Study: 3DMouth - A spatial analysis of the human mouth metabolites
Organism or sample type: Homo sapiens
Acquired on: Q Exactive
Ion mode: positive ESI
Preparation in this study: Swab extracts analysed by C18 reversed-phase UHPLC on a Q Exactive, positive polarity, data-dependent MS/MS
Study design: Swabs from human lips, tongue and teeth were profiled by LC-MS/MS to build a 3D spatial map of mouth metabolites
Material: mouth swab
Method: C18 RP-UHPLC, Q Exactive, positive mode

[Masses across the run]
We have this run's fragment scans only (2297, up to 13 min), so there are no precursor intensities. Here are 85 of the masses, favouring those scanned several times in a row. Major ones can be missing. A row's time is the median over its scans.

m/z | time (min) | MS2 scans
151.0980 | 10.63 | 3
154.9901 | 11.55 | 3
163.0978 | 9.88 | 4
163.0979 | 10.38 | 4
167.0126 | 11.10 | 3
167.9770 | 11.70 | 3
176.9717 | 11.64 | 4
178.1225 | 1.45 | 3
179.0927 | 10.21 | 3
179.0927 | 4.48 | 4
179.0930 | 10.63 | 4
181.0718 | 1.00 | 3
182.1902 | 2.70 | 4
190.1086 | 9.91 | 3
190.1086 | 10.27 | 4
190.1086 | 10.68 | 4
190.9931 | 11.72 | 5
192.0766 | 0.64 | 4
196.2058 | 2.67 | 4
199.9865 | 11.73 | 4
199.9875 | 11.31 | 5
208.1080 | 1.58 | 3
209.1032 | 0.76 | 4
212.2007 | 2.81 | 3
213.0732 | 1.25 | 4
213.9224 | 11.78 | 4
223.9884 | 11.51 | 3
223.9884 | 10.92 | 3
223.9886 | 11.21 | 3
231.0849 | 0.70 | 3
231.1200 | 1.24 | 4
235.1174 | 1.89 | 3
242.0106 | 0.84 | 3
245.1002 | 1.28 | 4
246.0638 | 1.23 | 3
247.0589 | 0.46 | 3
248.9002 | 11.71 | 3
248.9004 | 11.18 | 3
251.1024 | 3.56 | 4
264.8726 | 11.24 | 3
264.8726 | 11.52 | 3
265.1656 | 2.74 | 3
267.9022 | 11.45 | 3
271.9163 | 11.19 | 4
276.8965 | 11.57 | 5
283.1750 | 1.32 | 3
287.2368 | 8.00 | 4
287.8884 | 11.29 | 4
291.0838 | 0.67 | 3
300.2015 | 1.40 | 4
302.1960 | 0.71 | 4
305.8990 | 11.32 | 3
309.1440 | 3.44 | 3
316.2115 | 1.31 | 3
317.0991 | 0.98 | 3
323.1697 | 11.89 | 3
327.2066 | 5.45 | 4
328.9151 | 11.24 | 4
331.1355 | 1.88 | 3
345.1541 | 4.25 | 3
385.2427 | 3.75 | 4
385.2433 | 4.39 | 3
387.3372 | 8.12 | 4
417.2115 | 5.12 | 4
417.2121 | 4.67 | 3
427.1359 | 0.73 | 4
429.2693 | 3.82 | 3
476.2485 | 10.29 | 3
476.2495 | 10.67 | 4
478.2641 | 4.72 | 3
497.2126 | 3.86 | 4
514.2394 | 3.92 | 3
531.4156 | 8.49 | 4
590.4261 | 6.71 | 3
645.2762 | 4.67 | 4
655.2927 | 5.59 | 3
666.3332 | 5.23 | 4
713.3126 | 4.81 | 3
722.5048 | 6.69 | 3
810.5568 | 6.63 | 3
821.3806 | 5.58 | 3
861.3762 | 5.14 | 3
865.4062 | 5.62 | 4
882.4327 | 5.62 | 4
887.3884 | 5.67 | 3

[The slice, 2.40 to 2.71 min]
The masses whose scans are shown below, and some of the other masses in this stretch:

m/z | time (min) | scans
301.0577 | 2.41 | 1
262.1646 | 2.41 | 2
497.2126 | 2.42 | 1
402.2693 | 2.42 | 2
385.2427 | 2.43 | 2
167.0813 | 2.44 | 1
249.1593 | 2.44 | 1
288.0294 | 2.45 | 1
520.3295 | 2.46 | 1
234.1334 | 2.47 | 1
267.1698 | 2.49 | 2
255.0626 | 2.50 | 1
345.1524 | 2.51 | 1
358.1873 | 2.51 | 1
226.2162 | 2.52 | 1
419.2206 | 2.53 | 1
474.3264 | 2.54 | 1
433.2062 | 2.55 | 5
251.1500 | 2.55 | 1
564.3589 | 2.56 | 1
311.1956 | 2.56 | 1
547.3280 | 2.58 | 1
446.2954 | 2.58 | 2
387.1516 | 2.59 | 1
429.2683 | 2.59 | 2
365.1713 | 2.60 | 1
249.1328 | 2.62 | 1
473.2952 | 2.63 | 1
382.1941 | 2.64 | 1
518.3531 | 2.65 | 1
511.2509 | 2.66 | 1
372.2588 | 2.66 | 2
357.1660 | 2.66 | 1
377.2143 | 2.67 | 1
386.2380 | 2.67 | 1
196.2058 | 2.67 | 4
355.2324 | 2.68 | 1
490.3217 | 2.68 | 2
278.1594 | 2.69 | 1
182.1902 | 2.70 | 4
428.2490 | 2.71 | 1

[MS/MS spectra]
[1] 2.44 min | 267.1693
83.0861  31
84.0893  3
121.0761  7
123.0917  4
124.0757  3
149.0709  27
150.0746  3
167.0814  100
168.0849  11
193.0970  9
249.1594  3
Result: Tentative composition C14H23N2O3+. (p = 0.86).
Peaks:
  m/z 83.0861 C6H11+ (loss of C8H12N2O3)
  m/z 121.0761 C7H9N2+ (loss of C7H14O3)
  m/z 123.0917 C7H11N2+ (loss of C7H12O3)
  m/z 149.0709 C8H9N2O+ (loss of C6H14O2)
  m/z 167.0814 C8H11N2O2+ (loss of C6H12O)
  m/z 193.0970 C10H13N2O2+ (loss of C4H10O)

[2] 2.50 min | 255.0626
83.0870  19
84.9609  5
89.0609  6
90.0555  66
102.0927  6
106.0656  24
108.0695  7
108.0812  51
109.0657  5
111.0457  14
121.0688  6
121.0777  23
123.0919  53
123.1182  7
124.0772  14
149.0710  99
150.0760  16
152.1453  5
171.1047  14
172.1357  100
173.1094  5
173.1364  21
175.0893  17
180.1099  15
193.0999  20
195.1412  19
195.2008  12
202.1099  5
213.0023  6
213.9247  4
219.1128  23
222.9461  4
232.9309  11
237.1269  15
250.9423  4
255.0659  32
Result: Ion formula C10H16KO5+; adduct and structure open. Another ion of the same compound would help confirm this. Much of the strong signal is not assigned to this ion.

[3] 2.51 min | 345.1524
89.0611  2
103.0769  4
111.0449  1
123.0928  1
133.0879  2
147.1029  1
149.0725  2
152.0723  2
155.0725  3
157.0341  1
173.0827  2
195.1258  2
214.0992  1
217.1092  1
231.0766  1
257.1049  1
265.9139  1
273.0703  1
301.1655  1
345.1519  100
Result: Tentative composition C14H26NaO8+. This scan alone may not settle the call. (p = 0.79).
Peaks:
  m/z 89.0611 C4H9O2+
  m/z 103.0769 C5H11O2+
  m/z 111.0449 C6H7O2+
  m/z 147.1029 C7H15O3+ (loss of C7H11NaO5)
  m/z 217.1092 C10H17O5+ (loss of C4H9NaO3)
  m/z 257.1049 C12H17O6+
  m/z 301.1655 C13H26NaO6+ (loss of CO2)
  m/z 345.1519 C14H26NaO8+ precursor
Ranked candidates for C14H26O8 [M+Na]+:
  bis[2-(2-hydroxyethoxy)ethyl] hexanedioate, O=C(CCCCC(=O)OCCOCCO)OCCOCCO 0.29
  bis[2-(methoxymethoxy)ethyl] hexanedioate, COCOCCOC(=O)CCCCC(=O)OCCOCOC 0.08
  something else 0.63

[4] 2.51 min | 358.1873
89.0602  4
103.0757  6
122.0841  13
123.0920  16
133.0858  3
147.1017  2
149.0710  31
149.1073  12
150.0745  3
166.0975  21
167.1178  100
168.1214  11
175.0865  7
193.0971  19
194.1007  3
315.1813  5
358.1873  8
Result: Likely formula C18H23N5O3 ([M+H]+, ion C18H24N5O3+). (p = 0.86).
Peaks:
  m/z 103.0757 C5H11O2+
  m/z 123.0920 C7H11N2+
  m/z 149.0710 C8H9N2O+
  m/z 149.1073 C9H13N2+
  m/z 166.0975 C8H12N3O+ (loss of C10H12N2O2)
  m/z 167.1178 C9H15N2O+ (loss of C9H9N3O2)
  m/z 175.0865 C10H11N2O+ (loss of C8H13N3O2)
  m/z 193.0971 C10H13N2O2+ (loss of C8H11N3O)
  m/z 315.1813 C17H23N4O2+ (loss of HNCO)
  m/z 358.1873 C18H24N5O3+ precursor

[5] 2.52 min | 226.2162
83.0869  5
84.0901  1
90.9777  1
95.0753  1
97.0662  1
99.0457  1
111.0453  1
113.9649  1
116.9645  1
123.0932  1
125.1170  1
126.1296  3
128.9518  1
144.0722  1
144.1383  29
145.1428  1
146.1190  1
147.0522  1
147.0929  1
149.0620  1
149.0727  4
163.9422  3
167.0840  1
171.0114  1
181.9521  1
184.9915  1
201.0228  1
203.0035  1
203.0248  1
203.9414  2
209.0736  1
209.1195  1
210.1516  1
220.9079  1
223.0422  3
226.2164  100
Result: Likely formula C14H27NO ([M+H]+, ion C14H28NO+). This scan alone may not settle the call. (p = 0.81).
Peaks:
  m/z 83.0869 C6H11+ (loss of C8H17NO)
  m/z 126.1296 C8H16N+ (loss of C6H12O)
  m/z 144.1383 C8H18NO+ (loss of C6H10)
  m/z 226.2164 C14H28NO+ precursor

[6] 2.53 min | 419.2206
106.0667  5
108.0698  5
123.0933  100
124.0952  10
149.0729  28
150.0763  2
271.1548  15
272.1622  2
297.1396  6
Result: [M+H]+ of C23H26N6O2; a weak lead is Cc1ccc(NC(=O)NC(C)c2ccccn2)cc1NC(=O)NC(C)c1ccccn1 or something close to it. (p = 0.51). Class: Benzene and substituted derivatives.
Peaks:
  m/z 106.0667 C7H8N+
  m/z 123.0933 C7H11N2+
  m/z 149.0729 C8H9N2O+
  m/z 271.1548 C15H19N4O+ (loss of C8H8N2O)
  m/z 297.1396 C21H17N2+ (loss of C2H10N4O2)

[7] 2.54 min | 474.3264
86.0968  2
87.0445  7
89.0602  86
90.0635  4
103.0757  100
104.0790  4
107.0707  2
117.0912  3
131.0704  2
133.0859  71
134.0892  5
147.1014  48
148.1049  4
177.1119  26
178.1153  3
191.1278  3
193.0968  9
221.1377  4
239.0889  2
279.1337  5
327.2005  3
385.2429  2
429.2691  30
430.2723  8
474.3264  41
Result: Likely formula C21H44O10 ([M+NH4]+, ion C21H48NO10+). (p = 0.91). Class: Organooxygen compounds. This scan alone may not settle the call.
Peaks:
  m/z 87.0445 C4H7O2+
  m/z 89.0602 C4H9O2+
  m/z 103.0757 C5H11O2+
  m/z 147.1014 C7H15O3+
  m/z 177.1119 C8H17O4+
  m/z 221.1377 C10H21O5+
  m/z 429.2691 C19H41O10+ (loss of C2H7N)
  m/z 474.3264 C21H48NO10+ precursor

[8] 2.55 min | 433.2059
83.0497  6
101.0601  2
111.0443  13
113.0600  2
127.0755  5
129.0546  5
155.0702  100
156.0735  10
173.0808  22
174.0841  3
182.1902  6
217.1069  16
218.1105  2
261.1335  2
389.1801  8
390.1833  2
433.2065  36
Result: [M+H]+ of C20H32O10; best candidate, uncertain: 1,4,7,14,17,20-hexaoxacyclohexacosane-8,13,21,26-tetrone, O=C1CCCCC(=O)OCCOCCOC(=O)CCCCC(=O)OCCOCCO1. (p = 0.67). Class: Carboxylic acids and derivatives.
Peaks:
  m/z 83.0497 C5H7O+
  m/z 111.0443 C6H7O2+
  m/z 127.0755 C7H11O2+
  m/z 129.0546 C6H9O3+
  m/z 217.1069 C10H17O5+
  m/z 389.1801 C18H29O9+ (loss of C2H4O)
  m/z 433.2065 C20H33O10+ precursor
Ranked candidates for C20H32O10 [M+H]+:
  1,4,7,14,17,20-hexaoxacyclohexacosane-8,13,21,26-tetrone, O=C1CCCCC(=O)OCCOCCOC(=O)CCCCC(=O)OCCOCCO1 0.67
  something else 0.33

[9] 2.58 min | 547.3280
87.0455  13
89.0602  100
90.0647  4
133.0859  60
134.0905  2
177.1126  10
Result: Likely dodecaethylene glycol, OCCOCCOCCOCCOCCOCCOCCOCCOCCOCCOCCOCCO (C24H50O13, [M+H]+). (p = 0.84). Class: Organooxygen compounds.
Peaks:
  m/z 87.0455 C4H7O2+
  m/z 89.0602 C4H9O2+ (piece *CCOCCO)
  m/z 177.1126 C8H17O4+ (piece *CCOCCOCCOCCO)
Ranked candidates for C24H50O13 [M+H]+:
  dodecaethylene glycol, OCCOCCOCCOCCOCCOCCOCCOCCOCCOCCOCCOCCO 0.84
  something else 0.16

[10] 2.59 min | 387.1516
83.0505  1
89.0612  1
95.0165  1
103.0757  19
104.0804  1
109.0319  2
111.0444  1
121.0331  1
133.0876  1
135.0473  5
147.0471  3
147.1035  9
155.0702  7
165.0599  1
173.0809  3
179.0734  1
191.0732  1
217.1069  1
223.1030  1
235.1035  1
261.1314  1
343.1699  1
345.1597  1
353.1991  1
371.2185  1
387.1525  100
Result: Tentative composition C18H24N2NaO6+. Another ion of the same compound would help confirm this. (p = 0.86).
Peaks:
  m/z 89.0612 C4H9O2+
  m/z 103.0757 C5H11O2+
  m/z 111.0444 C6H7O2+
  m/z 147.1035 C7H15O3+
  m/z 235.1035 C10H16N2NaO3+ (loss of C8H8O3)
  m/z 387.1525 C18H24N2NaO6+ precursor

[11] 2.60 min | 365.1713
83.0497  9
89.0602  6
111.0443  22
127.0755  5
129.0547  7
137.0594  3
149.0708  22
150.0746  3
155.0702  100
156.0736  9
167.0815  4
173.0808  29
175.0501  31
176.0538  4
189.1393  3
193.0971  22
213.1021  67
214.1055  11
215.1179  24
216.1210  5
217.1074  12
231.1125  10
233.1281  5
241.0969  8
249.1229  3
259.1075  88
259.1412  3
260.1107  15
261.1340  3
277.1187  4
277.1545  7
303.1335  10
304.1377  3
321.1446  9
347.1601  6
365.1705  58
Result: Likely formula C18H24N2O6 ([M+H]+, ion C18H25N2O6+). (p = 0.89).
Peaks:
  m/z 83.0497 C5H7O+
  m/z 89.0602 C4H9O2+
  m/z 111.0443 C6H7O2+
  m/z 127.0755 C7H11O2+
  m/z 129.0547 C6H9O3+
  m/z 149.0708 C8H9N2O+
  m/z 167.0815 C8H11N2O2+ (loss of C10H14O4)
  m/z 175.0501 C9H7N2O2+ (loss of C9H18O4)
  m/z 193.0971 C10H13N2O2+ (loss of C8H12O4)
  m/z 213.1021 C13H13N2O+ (loss of C5H12O5)
  m/z 215.1179 C13H15N2O+ (loss of C5H10O5)
  m/z 217.1074 C10H17O5+ (loss of C8H8N2O)
  m/z 231.1125 C13H15N2O2+ (loss of C5H10O4)
  m/z 233.1281 C13H17N2O2+ (loss of C5H8O4)
  m/z 259.1075 C14H15N2O3+ (loss of C4H10O3)
  m/z 277.1545 C15H21N2O3+ (loss of C3H4O3)
  m/z 303.1335 C16H19N2O4+ (loss of C2H6O2)
  m/z 321.1446 C16H21N2O5+ (loss of C2H4O)
  m/z 347.1601 C18H23N2O5+ (loss of H2O)
  m/z 365.1705 C18H25N2O6+ precursor

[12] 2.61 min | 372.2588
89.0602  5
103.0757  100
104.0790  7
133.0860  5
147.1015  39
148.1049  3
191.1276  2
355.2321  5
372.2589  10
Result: Likely COCCOCCOCCOCCOCCOCCOCCOC (C16H34O8, [M+NH4]+). (p = 0.80). Class: Organooxygen compounds.
Peaks:
  m/z 89.0602 C4H9O2+ (piece *COCCOC)
  m/z 103.0757 C5H11O2+ (piece *CCOCCOC)
  m/z 147.1015 C7H15O3+ (piece *CCOCCOCCOC)
  m/z 355.2321 C16H35O8+ (loss of NH3)
  m/z 372.2589 C16H38NO8+ precursor
Ranked candidates for C16H34O8 [M+NH4]+:
  COCCOCCOCCOCCOCCOCCOCCOC 0.80
  something else 0.20

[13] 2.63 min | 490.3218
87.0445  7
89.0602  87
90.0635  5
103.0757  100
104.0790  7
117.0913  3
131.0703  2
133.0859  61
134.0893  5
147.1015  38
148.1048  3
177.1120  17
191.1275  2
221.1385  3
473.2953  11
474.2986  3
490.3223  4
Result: Likely COCCOCCOCCOCCOCCOCCOCCOCCOCCOCCO (C21H44O11, [M+NH4]+). (p = 0.75). Class: Organooxygen compounds.
Peaks:
  m/z 87.0445 C4H7O2+
  m/z 89.0602 C4H9O2+
  m/z 103.0757 C5H11O2+ (piece *CCOCCOC)
  m/z 147.1015 C7H15O3+ (piece *CCOCCOCCOC)
  m/z 177.1120 C8H17O4+
  m/z 473.2953 C21H45O11+ (loss of NH3)
  m/z 490.3223 C21H48NO11+ precursor
Ranked candidates for C21H44O11 [M+NH4]+:
  COCCOCCOCCOCCOCCOCCOCCOCCOCCOCCO 0.75
  something else 0.25

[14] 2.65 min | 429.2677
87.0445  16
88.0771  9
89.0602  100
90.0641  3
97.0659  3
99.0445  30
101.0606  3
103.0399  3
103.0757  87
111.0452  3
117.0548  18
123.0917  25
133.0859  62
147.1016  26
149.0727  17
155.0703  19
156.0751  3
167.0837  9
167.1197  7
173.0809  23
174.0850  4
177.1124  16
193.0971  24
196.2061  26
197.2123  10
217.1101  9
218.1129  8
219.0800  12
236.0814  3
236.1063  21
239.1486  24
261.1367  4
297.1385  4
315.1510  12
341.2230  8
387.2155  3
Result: [M+H]+ of C19H40O10; a weak lead is nonaethylene glycol monomethyl ether, COCCOCCOCCOCCOCCOCCOCCOCCOCCO or something close to it. (p = 0.50).
Peaks:
  m/z 87.0445 C4H7O2+
  m/z 89.0602 C4H9O2+
  m/z 99.0445 C5H7O2+
  m/z 103.0757 C5H11O2+
  m/z 117.0548 C5H9O3+
  m/z 147.1016 C7H15O3+
  m/z 177.1124 C8H17O4+
  m/z 239.1486 C10H23O6+ (loss of C9H18O4)
Ranked candidates for C19H40O10 [M+H]+:
  nonaethylene glycol monomethyl ether, COCCOCCOCCOCCOCCOCCOCCOCCOCCO 0.34
  something else 0.66

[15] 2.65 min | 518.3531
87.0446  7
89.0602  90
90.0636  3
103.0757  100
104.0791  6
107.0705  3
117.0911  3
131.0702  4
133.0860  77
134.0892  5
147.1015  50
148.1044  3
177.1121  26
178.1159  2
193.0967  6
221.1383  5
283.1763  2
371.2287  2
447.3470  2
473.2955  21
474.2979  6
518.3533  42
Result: Losses from the precursor: C2H7N to 473.2955. Low-mass fragments fit 89.0602 C4H9O2+, 87.0446 C4H7O2+. Commonly read as 89.0602 (polyethylene glycol unit), though other structures fit. Candidate ion formulas, none certain: C30H48NO6+ 0.08. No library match.

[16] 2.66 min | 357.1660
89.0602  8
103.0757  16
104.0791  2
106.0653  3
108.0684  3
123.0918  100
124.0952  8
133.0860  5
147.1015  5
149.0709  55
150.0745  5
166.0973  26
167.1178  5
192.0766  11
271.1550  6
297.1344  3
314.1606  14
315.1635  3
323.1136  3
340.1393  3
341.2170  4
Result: Tentative composition C17H21N6O3+. (p = 0.53).
Peaks:
  m/z 103.0757 C5H11O2+
  m/z 123.0918 C7H11N2+
  m/z 147.1015 C7H15O3+
  m/z 149.0709 C8H9N2O+
  m/z 166.0973 C8H12N3O+ (loss of C9H9N3O2)
  m/z 167.1178 C9H15N2O+ (loss of C8H6N4O2)
  m/z 192.0766 C9H10N3O2+ (loss of C8H11N3O)
  m/z 271.1550 C15H19N4O+ (loss of C2H2N2O2)
  m/z 314.1606 C16H20N5O2+ (loss of HNCO)

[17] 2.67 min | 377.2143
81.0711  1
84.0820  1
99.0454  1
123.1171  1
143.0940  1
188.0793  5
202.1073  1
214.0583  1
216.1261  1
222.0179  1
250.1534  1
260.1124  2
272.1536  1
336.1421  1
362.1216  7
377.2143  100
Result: Comes out with scan 12, and the two masses fit one molecule, C16H34O8, as [M+NH4]+ there and [M+Na]+ here. The ion is then C16H34NaO8+.

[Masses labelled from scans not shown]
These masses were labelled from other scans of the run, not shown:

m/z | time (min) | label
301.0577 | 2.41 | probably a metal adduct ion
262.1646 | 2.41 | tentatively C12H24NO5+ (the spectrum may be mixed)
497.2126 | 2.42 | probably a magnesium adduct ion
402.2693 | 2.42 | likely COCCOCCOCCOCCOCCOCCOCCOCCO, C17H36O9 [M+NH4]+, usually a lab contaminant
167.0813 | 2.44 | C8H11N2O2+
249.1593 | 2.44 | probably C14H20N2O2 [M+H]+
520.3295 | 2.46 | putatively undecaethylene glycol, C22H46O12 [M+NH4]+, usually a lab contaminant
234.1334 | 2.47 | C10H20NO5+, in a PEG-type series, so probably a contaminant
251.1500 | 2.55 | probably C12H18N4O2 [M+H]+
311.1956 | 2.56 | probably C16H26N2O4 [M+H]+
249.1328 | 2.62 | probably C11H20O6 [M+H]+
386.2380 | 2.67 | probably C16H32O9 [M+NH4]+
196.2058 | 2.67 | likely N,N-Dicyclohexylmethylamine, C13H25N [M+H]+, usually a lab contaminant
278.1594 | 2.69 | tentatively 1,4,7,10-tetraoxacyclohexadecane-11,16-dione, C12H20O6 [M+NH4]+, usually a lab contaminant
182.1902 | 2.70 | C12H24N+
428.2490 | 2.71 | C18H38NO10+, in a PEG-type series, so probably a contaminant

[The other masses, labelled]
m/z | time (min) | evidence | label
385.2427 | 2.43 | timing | probably [M+H]+ of the molecule that gives 402.2693 (likely COCCOCCOCCOCCOCCOCCOCCOCCO), usually a lab contaminant
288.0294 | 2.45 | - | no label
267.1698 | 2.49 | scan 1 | tentatively C14H23N2O3+
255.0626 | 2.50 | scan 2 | probably C10H16KO5+ (the spectrum may be mixed)
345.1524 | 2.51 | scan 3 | tentatively C14H26NaO8+
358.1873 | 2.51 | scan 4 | probably C18H23N5O3 [M+H]+
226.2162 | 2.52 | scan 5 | probably C14H27NO [M+H]+
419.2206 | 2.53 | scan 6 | tentatively Cc1ccc(NC(=O)NC(C)c2ccccn2)cc1NC(=O)NC(C)c1ccccn1 or an isomer, C23H26N6O2 [M+H]+
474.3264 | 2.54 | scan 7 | probably C21H44O10 [M+NH4]+, in a PEG-type series, so probably a contaminant
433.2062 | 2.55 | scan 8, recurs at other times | tentatively 1,4,7,14,17,20-hexaoxacyclohexacosane-8,13,21,26-tetrone, C20H32O10 [M+H]+, usually a lab contaminant (perhaps background, or a peak's tail)
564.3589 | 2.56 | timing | probably [M+NH4]+ of the molecule that gives 547.3280 (likely dodecaethylene glycol), usually a lab contaminant
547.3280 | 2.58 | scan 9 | likely dodecaethylene glycol, C24H50O13 [M+H]+, usually a lab contaminant
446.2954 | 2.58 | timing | probably [M+NH4]+ of the molecule that gives 429.2683 (tentatively nonaethylene glycol monomethyl ether or an isomer), usually a lab contaminant
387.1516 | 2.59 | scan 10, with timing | probably [M+Na]+ of the molecule that gives 365.1713 (C18H24N2O6)
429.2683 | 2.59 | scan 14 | tentatively nonaethylene glycol monomethyl ether or an isomer, C19H40O10 [M+H]+, usually a lab contaminant
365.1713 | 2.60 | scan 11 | probably C18H24N2O6 [M+H]+
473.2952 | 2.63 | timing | probably [M+H]+ of the molecule that gives 490.3217 (likely COCCOCCOCCOCCOCCOCCOCCOCCOCCOCCO), usually a lab contaminant
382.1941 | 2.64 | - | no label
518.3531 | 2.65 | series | likely a PEG-type polymer or detergent, one of a series 44.026 Da apart in neutral mass
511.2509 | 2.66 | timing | probably [M+K]+ of the molecule that gives 490.3217 (likely COCCOCCOCCOCCOCCOCCOCCOCCOCCOCCO), usually a lab contaminant
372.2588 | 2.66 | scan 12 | likely COCCOCCOCCOCCOCCOCCOCCOC, C16H34O8 [M+NH4]+, usually a lab contaminant
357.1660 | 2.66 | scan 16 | tentatively C17H21N6O3+
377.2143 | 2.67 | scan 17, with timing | probably [M+Na]+ of the molecule that gives 372.2588 (likely COCCOCCOCCOCCOCCOCCOCCOC), usually a lab contaminant
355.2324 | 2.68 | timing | probably [M+H]+ of the molecule that gives 372.2588 (likely COCCOCCOCCOCCOCCOCCOCCOC), usually a lab contaminant
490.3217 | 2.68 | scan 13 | likely COCCOCCOCCOCCOCCOCCOCCOCCOCCOCCO, C21H44O11 [M+NH4]+, usually a lab contaminant

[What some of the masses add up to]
- At 2.42 min, 2 masses probably come from one molecule, likely COCCOCCOCCOCCOCCOCCOCCOCCO (C17H36O9), usually a lab contaminant: 402.2693 [M+NH4]+ and 385.2427 [M+H]+.
- At 2.58 min, 2 masses probably come from one molecule, likely dodecaethylene glycol (C24H50O13), usually a lab contaminant: 547.3280 [M+H]+ and 564.3589 [M+NH4]+.
- At 2.59 min, 2 masses probably come from one molecule, tentatively nonaethylene glycol monomethyl ether or an isomer (C19H40O10), usually a lab contaminant: 429.2683 [M+H]+ and 446.2954 [M+NH4]+.
- At 2.60 min, 2 masses probably come from one molecule, C18H24N2O6: 365.1713 [M+H]+ and 387.1516 [M+Na]+.
- At 2.66 min, 3 masses probably come from one molecule, likely COCCOCCOCCOCCOCCOCCOCCOC (C16H34O8), usually a lab contaminant: 372.2588 [M+NH4]+, 355.2324 [M+H]+ and 377.2143 [M+Na]+.
- At 2.68 min, 3 masses probably come from one molecule, likely COCCOCCOCCOCCOCCOCCOCCOCCOCCOCCO (C21H44O11), usually a lab contaminant: 490.3217 [M+NH4]+, 473.2952 [M+H]+ and 511.2509 [M+K]+.